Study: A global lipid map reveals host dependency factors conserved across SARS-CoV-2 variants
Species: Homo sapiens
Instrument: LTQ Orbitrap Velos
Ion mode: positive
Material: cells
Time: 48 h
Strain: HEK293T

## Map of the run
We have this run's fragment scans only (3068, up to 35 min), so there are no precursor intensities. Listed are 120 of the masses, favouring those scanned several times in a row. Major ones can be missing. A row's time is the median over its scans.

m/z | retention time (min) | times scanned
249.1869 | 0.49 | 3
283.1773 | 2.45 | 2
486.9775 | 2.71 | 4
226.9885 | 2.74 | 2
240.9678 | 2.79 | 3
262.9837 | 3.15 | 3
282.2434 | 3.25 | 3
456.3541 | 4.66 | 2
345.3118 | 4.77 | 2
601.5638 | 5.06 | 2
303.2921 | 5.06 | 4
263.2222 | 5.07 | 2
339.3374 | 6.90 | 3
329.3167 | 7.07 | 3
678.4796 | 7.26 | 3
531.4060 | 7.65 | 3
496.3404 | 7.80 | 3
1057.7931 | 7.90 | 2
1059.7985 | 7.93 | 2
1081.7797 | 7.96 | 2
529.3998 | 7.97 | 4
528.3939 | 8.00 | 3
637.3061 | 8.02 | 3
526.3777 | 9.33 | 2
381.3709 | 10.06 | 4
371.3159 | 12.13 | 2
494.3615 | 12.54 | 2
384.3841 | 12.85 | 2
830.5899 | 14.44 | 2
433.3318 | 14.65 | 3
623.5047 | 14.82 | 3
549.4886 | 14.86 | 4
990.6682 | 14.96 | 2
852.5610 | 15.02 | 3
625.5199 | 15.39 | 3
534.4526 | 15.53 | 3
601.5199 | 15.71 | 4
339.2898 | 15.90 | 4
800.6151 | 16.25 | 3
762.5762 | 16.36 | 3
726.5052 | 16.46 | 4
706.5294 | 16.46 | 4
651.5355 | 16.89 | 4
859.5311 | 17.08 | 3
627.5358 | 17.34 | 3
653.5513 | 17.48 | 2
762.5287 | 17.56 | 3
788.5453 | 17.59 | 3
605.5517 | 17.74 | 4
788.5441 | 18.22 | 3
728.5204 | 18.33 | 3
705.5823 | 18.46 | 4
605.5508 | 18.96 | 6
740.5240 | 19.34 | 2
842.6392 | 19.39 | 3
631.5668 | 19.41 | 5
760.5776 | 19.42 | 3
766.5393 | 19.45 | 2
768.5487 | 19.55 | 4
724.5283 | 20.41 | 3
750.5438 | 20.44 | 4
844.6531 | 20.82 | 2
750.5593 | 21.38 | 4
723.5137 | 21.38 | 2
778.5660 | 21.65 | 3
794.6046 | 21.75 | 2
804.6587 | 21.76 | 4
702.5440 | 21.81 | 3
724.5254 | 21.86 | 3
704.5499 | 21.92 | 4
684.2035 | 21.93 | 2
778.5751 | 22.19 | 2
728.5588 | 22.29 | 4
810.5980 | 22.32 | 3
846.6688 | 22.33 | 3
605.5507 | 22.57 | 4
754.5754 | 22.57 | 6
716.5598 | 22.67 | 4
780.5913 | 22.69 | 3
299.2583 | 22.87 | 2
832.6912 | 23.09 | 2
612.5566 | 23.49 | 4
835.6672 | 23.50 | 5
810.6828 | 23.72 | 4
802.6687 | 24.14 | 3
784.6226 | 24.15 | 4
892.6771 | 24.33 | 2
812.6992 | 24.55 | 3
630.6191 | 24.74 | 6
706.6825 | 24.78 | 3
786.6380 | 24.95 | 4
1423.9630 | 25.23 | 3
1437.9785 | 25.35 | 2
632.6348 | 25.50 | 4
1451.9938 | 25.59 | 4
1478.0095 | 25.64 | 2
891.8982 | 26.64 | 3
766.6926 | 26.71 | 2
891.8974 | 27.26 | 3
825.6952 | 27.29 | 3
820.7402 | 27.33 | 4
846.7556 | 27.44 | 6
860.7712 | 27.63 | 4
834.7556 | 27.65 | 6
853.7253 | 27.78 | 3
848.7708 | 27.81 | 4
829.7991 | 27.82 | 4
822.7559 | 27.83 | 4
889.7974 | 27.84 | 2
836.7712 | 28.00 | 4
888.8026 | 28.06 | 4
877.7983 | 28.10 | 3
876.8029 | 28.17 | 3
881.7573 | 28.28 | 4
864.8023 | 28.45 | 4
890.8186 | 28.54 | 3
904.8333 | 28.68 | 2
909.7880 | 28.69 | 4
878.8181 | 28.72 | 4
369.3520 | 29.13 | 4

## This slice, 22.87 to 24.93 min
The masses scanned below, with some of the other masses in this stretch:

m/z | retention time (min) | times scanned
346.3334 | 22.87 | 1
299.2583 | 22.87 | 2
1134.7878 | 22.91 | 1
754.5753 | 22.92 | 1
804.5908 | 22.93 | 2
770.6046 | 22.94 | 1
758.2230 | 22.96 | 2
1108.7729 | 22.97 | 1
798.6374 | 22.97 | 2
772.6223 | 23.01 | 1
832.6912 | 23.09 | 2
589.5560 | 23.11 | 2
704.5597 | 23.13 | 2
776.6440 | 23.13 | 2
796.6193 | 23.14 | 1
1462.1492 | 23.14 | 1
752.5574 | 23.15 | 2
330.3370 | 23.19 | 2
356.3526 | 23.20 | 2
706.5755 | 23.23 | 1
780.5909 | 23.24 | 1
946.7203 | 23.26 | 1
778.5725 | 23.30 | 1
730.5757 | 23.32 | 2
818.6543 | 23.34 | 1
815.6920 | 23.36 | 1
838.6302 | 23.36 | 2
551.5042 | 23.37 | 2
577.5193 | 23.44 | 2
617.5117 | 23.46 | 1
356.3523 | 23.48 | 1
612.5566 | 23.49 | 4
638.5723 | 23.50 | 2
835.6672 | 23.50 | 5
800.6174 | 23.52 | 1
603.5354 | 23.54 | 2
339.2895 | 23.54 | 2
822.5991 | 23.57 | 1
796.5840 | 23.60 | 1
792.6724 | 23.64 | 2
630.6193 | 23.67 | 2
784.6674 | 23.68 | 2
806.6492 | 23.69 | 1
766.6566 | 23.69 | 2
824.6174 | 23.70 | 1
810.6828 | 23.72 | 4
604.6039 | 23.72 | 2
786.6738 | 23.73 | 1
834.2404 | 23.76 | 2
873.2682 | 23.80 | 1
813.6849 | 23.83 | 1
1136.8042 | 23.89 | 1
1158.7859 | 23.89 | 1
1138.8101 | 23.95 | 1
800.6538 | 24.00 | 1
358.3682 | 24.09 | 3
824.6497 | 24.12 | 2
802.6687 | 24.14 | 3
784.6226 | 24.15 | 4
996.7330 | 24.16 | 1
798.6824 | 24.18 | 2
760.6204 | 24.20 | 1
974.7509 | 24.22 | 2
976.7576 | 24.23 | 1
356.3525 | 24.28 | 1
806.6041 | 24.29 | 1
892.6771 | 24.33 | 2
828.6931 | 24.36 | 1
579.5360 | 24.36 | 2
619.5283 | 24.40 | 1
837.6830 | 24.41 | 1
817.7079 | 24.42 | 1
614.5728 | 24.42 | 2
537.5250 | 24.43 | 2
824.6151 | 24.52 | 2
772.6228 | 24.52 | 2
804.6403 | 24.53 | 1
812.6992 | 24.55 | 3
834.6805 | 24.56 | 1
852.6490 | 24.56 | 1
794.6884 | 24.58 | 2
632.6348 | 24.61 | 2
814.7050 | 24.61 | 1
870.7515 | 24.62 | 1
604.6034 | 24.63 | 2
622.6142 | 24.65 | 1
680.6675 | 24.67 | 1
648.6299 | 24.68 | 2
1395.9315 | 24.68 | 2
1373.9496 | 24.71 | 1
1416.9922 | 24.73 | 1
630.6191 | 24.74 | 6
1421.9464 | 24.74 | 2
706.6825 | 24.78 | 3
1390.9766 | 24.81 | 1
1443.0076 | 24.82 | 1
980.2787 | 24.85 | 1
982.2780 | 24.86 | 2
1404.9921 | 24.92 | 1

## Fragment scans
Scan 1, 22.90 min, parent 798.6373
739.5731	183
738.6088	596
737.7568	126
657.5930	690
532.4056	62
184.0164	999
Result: The ion is C46H89NO7P+. A better scan would help confirm this.

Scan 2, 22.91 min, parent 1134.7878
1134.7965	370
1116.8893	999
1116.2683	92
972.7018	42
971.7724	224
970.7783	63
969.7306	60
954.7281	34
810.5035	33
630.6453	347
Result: Ion formula probably C60H112NO18+. A better scan would help confirm this.

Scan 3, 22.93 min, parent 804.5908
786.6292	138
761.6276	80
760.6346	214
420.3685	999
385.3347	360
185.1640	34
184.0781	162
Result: The ion is C47H83NO7P+. A better scan would help confirm this.

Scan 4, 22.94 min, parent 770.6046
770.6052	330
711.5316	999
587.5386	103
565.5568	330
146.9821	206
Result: Likely formula C42H86NO7P ([M+Na]+, ion C42H86NNaO7P+). Estimated probability 0.87. Likely class: Glycerophospholipids.
Peak formulas, by exact mass:
  m/z 146.9821 C2H5NaO4P+
  m/z 565.5568 C37H73O3+
  m/z 711.5316 C39H77NaO7P+
  m/z 770.6052 C42H86NNaO7P+ (precursor)

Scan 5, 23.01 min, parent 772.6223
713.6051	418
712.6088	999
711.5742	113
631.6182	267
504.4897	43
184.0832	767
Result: Ion formula probably C44H87NO7P+. A better scan would help confirm this.

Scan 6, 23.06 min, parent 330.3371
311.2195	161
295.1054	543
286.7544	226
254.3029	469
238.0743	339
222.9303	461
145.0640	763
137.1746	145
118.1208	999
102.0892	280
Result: Ion formula probably C20H44NO2+. Much of the strong signal is not assigned to this ion.

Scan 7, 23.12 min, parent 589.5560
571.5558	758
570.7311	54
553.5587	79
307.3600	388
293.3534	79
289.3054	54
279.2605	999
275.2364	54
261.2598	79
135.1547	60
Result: Ion formula probably C39H73O3+. A better scan would help confirm this. Much of the strong signal is not assigned to this ion.

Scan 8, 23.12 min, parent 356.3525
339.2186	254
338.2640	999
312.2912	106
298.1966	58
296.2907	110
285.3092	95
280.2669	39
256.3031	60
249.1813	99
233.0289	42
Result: The ion is C22H46NO2+. Much of the strong signal is not assigned to this ion.

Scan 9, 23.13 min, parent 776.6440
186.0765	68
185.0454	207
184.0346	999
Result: Ion formula probably C44H89NO7P+. The selected precursor is its M+2 isotope peak.

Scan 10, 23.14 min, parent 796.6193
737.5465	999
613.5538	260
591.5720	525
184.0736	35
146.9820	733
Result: Ion formula probably C44H88NNaO7P+. Estimated probability 0.80. Likely class: Glycerophospholipids.
Peak formulas, by exact mass:
  m/z 146.9820 C2H5NaO4P+
  m/z 591.5720 C39H75O3+
  m/z 613.5538 C39H74NaO3+
  m/z 737.5465 C41H79NaO7P+

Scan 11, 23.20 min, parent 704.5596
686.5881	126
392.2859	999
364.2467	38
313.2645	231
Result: The ion is C39H79NO7P+. A better scan would help confirm this.

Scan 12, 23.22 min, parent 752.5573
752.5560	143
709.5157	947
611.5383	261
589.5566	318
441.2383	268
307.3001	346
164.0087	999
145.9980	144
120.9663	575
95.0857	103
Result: Likely formula C41H80NO7P ([M+Na]+, ion C41H80NNaO7P+). Estimated probability 0.78. Likely class: Glycerophospholipids. A better scan would help confirm this.
Peak formulas, by exact mass:
  m/z 95.0857 C7H11+
  m/z 145.9980 C2H6NNaO3P+
  m/z 164.0087 C2H8NNaO4P+
  m/z 307.3001 C21H39O+
  m/z 441.2383 C21H39NaO6P+
  m/z 589.5566 C39H73O3+
  m/z 611.5383 C39H72NaO3+
  m/z 709.5157 C39H75NaO7P+
  m/z 752.5560 C41H80NNaO7P+ (precursor)

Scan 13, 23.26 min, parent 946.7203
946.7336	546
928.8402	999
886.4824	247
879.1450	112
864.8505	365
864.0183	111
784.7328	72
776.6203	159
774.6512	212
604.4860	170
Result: Ion formula probably C52H100NO13+. A better scan would help confirm this. Much of the strong signal is not assigned to this ion.

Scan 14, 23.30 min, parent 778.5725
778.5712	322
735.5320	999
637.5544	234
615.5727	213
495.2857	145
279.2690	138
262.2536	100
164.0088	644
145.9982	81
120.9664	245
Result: Likely formula C43H82NO7P ([M+Na]+, ion C43H82NNaO7P+). Estimated probability 0.78. Likely class: Glycerophospholipids.
Peak formulas, by exact mass:
  m/z 145.9982 C2H6NNaO3P+
  m/z 164.0088 C2H8NNaO4P+
  m/z 262.2536 C18H32N+
  m/z 279.2690 C19H35O+
  m/z 495.2857 C25H45NaO6P+
  m/z 615.5727 C41H75O3+
  m/z 735.5320 C41H77NaO7P+
  m/z 778.5712 C43H82NNaO7P+ (precursor)

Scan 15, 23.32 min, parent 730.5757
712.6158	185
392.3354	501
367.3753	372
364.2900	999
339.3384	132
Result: Ion formula probably C41H81NO7P+. A better scan would help confirm this.

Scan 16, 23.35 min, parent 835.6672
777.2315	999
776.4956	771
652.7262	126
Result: The ion is C47H93N2NaO6P+. A better scan would help confirm this. Much of the strong signal is not assigned to this ion.

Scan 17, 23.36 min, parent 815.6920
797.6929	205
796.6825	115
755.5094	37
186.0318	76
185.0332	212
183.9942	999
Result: Ion formula probably C47H94N2O6P+. The selected precursor is its M+2 isotope peak.

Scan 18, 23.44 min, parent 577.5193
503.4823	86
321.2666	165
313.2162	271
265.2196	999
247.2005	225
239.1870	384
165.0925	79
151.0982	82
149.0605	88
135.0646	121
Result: Ion formula probably C37H69O4+. Much of the strong signal is not assigned to this ion.

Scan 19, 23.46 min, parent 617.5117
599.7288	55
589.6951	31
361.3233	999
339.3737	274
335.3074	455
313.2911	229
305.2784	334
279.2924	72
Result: Ion formula probably C37H70NaO5+. Another ion of the same compound would help confirm this.

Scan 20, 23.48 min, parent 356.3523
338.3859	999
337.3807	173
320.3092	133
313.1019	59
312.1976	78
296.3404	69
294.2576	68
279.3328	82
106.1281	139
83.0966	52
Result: Ion formula probably C22H46NO2+. Much of the strong signal is not assigned to this ion.

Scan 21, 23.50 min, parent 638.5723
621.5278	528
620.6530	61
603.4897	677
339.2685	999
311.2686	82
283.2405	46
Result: The ion is C39H76NO5+. A better scan would help confirm this.

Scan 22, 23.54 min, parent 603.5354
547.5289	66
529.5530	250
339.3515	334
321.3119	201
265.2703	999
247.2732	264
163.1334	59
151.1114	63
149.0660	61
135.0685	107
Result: Ion formula probably C39H71O4+. A better scan would help confirm this. Much of the strong signal is not assigned to this ion.

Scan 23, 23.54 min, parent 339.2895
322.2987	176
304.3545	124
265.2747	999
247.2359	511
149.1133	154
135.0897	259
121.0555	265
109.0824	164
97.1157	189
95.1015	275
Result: The ion is C21H39O3+. A better scan would help confirm this. Much of the strong signal is not assigned to this ion.

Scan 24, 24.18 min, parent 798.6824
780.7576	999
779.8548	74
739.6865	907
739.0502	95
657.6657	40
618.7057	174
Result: Ion formula probably C47H92NO8+. A better scan would help confirm this.

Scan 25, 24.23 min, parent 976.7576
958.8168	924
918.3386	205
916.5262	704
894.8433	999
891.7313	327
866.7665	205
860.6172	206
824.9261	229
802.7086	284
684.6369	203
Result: Ion formula probably C54H104NO13+. The selected precursor is its M+2 isotope peak.

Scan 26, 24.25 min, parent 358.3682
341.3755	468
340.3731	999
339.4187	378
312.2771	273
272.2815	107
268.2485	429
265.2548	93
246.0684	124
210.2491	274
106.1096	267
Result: Ion formula probably C22H48NO2+.

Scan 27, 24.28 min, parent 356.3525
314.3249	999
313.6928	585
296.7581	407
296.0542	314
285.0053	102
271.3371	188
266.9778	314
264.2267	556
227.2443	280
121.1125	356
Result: The ion is C22H46NO2+. Much of the strong signal is not assigned to this ion.

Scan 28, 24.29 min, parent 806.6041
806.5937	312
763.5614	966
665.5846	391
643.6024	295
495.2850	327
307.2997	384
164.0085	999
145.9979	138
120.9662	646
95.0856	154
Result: Ion formula probably C45H86NNaO7P+. Estimated probability 0.65. Likely class: Glycerophospholipids.
Peak formulas, by exact mass:
  m/z 95.0856 C7H11+
  m/z 145.9979 C2H6NNaO3P+
  m/z 164.0085 C2H8NNaO4P+
  m/z 307.2997 C21H39O+
  m/z 495.2850 C25H45NaO6P+
  m/z 665.5846 C43H78NaO3+
  m/z 763.5614 C43H81NaO7P+

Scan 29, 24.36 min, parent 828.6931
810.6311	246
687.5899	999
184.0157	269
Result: Ion formula probably C48H94NO9+. A better scan would help confirm this. Much of the strong signal is not assigned to this ion.

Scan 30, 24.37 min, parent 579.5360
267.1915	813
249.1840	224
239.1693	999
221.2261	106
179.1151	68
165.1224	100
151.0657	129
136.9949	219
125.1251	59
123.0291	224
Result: The ion is C37H71O4+. A better scan would help confirm this. Much of the strong signal is not assigned to this ion.

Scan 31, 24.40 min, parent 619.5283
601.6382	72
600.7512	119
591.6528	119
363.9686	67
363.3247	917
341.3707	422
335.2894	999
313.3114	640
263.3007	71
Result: Ion formula probably C37H72NaO5+. Another ion of the same compound would help confirm this.

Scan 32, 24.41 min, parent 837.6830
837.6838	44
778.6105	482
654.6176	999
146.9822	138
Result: Likely the lipid SM 42:1;O2 (C47H95N2O6P, [M+Na]+). Estimated probability 0.83.
Peak formulas, by exact mass:
  m/z 146.9822 C2H5NaO4P+
  m/z 778.6105 C44H86NNaO6P+
  m/z 837.6838 C47H95N2NaO6P+ (precursor)

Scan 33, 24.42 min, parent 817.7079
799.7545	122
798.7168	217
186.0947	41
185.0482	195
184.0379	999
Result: Ion formula probably C47H96N2O6P+. The selected precursor is its M+2 isotope peak. Estimated probability 0.54.

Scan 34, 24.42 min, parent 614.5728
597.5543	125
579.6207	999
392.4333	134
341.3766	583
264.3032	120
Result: Ion formula probably C37H76NO5+.

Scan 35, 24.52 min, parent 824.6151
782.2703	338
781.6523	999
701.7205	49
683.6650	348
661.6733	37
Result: The ion is C45H88NNaO8P+. A better scan would help confirm this. Much of the strong signal is not assigned to this ion.

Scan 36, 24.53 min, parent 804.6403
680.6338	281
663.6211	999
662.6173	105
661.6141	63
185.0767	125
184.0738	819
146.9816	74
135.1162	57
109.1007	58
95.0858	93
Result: Neutral losses: C2H8NO4P to 663.6211. Fragments with one fitting formula: 95.0858 C7H11+.

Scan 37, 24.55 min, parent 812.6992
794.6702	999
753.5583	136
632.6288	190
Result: Ion formula probably C48H94NO8+. A better scan would help confirm this.

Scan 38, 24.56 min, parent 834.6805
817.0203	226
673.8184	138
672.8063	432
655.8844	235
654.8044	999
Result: The ion is C48H93NNaO8+. Another ion of the same compound would help confirm this.

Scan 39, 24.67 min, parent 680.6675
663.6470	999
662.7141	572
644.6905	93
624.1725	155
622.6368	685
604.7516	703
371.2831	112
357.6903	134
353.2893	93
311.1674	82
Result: Reads as inorganic or metal-containing ion. Estimated probability 0.65.

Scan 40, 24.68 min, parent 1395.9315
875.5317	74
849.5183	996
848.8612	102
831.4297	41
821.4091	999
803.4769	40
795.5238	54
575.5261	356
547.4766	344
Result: Ion formula probably C75H138NaO17P2+. A better scan would help confirm this. Much of the strong signal is not assigned to this ion.

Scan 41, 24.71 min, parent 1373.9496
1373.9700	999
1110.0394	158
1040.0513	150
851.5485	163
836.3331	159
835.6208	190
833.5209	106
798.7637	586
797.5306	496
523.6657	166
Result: Ion formula probably C75H139O17P2+. Another ion of the same compound would help confirm this.

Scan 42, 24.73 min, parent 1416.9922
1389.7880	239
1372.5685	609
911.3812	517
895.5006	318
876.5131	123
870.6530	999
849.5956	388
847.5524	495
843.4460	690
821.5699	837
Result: Ion formula probably C77H144NO17P2+. A better scan would help confirm this. Much of the strong signal is not assigned to this ion.

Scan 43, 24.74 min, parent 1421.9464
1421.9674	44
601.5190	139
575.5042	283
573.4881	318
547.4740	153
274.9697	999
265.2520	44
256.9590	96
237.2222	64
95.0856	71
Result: A weak lead: CL 68:5, C77H140O17P2, [M+Na]+. Another ion of the same compound would help confirm this. Estimated probability 0.61.
Peak formulas, by exact mass:
  m/z 95.0856 C7H11+
  m/z 237.2222 C16H29O+
  m/z 256.9590 C3H8NaO8P2+
  m/z 274.9697 C3H10NaO9P2+

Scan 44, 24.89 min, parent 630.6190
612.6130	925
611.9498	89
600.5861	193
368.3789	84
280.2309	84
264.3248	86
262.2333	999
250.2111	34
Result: Ion formula probably C42H80NO2+. A better scan would help confirm this.

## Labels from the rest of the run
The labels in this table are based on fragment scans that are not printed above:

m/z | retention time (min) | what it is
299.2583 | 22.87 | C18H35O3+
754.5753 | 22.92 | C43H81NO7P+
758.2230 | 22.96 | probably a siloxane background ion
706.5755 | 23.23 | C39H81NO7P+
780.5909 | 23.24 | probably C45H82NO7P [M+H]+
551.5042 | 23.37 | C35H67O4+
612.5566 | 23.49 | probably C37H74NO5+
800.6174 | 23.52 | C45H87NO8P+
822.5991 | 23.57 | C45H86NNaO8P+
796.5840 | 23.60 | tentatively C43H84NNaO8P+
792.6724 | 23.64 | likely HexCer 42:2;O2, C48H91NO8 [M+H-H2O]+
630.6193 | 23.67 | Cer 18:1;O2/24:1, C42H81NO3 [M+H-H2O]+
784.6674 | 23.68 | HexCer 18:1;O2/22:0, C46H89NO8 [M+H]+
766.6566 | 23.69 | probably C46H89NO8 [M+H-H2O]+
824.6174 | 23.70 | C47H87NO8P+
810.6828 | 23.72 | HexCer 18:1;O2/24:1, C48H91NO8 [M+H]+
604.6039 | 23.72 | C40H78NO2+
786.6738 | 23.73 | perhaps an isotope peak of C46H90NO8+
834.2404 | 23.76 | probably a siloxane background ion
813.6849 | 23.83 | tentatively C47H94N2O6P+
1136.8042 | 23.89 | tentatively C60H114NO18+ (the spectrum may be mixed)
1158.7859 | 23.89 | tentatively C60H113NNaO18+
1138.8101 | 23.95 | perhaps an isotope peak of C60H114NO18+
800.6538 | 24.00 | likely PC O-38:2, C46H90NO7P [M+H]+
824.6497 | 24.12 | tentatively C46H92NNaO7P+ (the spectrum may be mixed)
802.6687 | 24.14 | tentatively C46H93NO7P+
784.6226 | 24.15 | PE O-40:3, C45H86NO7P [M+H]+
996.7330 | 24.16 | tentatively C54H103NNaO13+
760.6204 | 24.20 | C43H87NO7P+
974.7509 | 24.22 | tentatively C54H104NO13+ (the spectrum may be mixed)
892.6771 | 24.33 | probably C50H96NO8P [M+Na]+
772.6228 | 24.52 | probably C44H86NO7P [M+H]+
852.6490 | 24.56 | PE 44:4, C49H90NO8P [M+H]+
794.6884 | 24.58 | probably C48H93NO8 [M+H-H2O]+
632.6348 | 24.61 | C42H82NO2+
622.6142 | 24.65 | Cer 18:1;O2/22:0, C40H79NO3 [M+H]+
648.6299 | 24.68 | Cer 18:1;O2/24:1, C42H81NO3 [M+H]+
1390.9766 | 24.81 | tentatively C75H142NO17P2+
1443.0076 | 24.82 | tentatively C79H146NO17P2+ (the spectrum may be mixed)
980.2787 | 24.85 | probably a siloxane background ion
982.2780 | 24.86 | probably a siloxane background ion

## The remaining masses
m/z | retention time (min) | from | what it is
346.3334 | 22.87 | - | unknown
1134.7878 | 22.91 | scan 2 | tentatively C60H112NO18+
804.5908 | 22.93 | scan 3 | probably C47H83NO7P+
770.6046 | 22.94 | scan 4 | probably C42H86NO7P [M+Na]+
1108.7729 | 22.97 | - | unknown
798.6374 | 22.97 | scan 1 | probably C46H89NO7P+
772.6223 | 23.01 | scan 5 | tentatively C44H87NO7P+
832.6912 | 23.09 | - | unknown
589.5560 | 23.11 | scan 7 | tentatively C39H73O3+ (the spectrum may be mixed)
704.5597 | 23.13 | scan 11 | probably C39H79NO7P+
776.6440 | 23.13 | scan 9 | perhaps an isotope peak of C44H89NO7P+
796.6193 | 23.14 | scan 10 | tentatively C44H88NNaO7P+
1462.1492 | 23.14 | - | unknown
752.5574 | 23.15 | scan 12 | probably C41H80NO7P [M+Na]+
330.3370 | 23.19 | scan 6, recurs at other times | tentatively C20H44NO2+ (the spectrum may be mixed) (perhaps background, or a peak's tail)
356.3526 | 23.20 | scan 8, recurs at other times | probably C22H46NO2+ (the spectrum may be mixed) (perhaps background, or a peak's tail)
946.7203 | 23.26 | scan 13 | tentatively C52H100NO13+ (the spectrum may be mixed)
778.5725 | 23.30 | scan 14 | probably C43H82NO7P [M+Na]+
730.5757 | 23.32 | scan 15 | tentatively C41H81NO7P+
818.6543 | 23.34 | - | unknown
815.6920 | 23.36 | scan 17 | perhaps an isotope peak of C47H94N2O6P+
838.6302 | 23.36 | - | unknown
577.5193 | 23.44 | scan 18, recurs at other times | tentatively C37H69O4+ (the spectrum may be mixed) (perhaps background, or a peak's tail)
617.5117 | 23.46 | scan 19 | tentatively C37H70NaO5+
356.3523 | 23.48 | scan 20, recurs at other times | tentatively C22H46NO2+ (the spectrum may be mixed) (perhaps background, or a peak's tail)
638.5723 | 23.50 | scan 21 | probably C39H76NO5+
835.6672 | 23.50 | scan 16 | probably C47H93N2NaO6P+ (the spectrum may be mixed)
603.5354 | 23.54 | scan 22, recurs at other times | tentatively C39H71O4+ (the spectrum may be mixed) (perhaps background, or a peak's tail)
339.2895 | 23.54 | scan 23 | probably C21H39O3+ (the spectrum may be mixed)
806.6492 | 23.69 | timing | probably [M+Na]+ of the molecule that gives 784.6674 (HexCer 18:1;O2/22:0)
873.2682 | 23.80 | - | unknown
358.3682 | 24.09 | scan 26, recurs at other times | tentatively C22H48NO2+ (perhaps background, or a peak's tail)
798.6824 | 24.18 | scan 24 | tentatively C47H92NO8+
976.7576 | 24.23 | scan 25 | perhaps an isotope peak of C54H104NO13+
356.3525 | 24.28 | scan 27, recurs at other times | probably C22H46NO2+ (the spectrum may be mixed) (perhaps background, or a peak's tail)
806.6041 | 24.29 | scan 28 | tentatively C45H86NNaO7P+
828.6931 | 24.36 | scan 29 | tentatively C48H94NO9+ (the spectrum may be mixed)
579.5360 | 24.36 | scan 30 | probably C37H71O4+ (the spectrum may be mixed)
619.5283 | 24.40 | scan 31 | tentatively C37H72NaO5+
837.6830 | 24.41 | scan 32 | likely SM 42:1;O2, C47H95N2O6P [M+Na]+
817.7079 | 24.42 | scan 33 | perhaps an isotope peak of C47H96N2O6P+
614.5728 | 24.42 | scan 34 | tentatively C37H76NO5+
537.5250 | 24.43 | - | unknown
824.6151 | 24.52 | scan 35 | probably C45H88NNaO8P+ (the spectrum may be mixed)
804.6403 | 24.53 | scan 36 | unknown
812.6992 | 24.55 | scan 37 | tentatively C48H94NO8+
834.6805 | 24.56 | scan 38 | probably C48H93NNaO8+
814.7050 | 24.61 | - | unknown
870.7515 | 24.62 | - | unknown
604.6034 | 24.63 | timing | probably [M+H-H2O]+ of the molecule that gives 622.6142 (Cer 18:1;O2/22:0)
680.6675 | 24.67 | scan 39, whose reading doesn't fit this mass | unknown
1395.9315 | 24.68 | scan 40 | tentatively C75H138NaO17P2+ (the spectrum may be mixed)
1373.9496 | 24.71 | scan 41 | tentatively C75H139O17P2+
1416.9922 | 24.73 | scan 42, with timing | probably [M+NH4]+ of the molecule that gives 1421.9464 (tentatively CL 68:5)
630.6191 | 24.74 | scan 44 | tentatively C42H80NO2+
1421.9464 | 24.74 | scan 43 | tentatively CL 68:5, C77H140O17P2 [M+Na]+
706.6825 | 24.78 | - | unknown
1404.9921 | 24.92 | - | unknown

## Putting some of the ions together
- At 23.68 min, 2 masses probably come from one molecule, HexCer 18:1;O2/22:0 (C46H89NO8): 784.6674 [M+H]+ and 806.6492 [M+Na]+.
- At 24.65 min, 2 masses probably come from one molecule, Cer 18:1;O2/22:0 (C40H79NO3): 622.6142 [M+H]+ and 604.6034 [M+H-H2O]+.
- At 24.74 min, 2 masses probably come from one molecule, tentatively CL 68:5 (C77H140O17P2): 1421.9464 [M+Na]+ and 1416.9922 [M+NH4]+.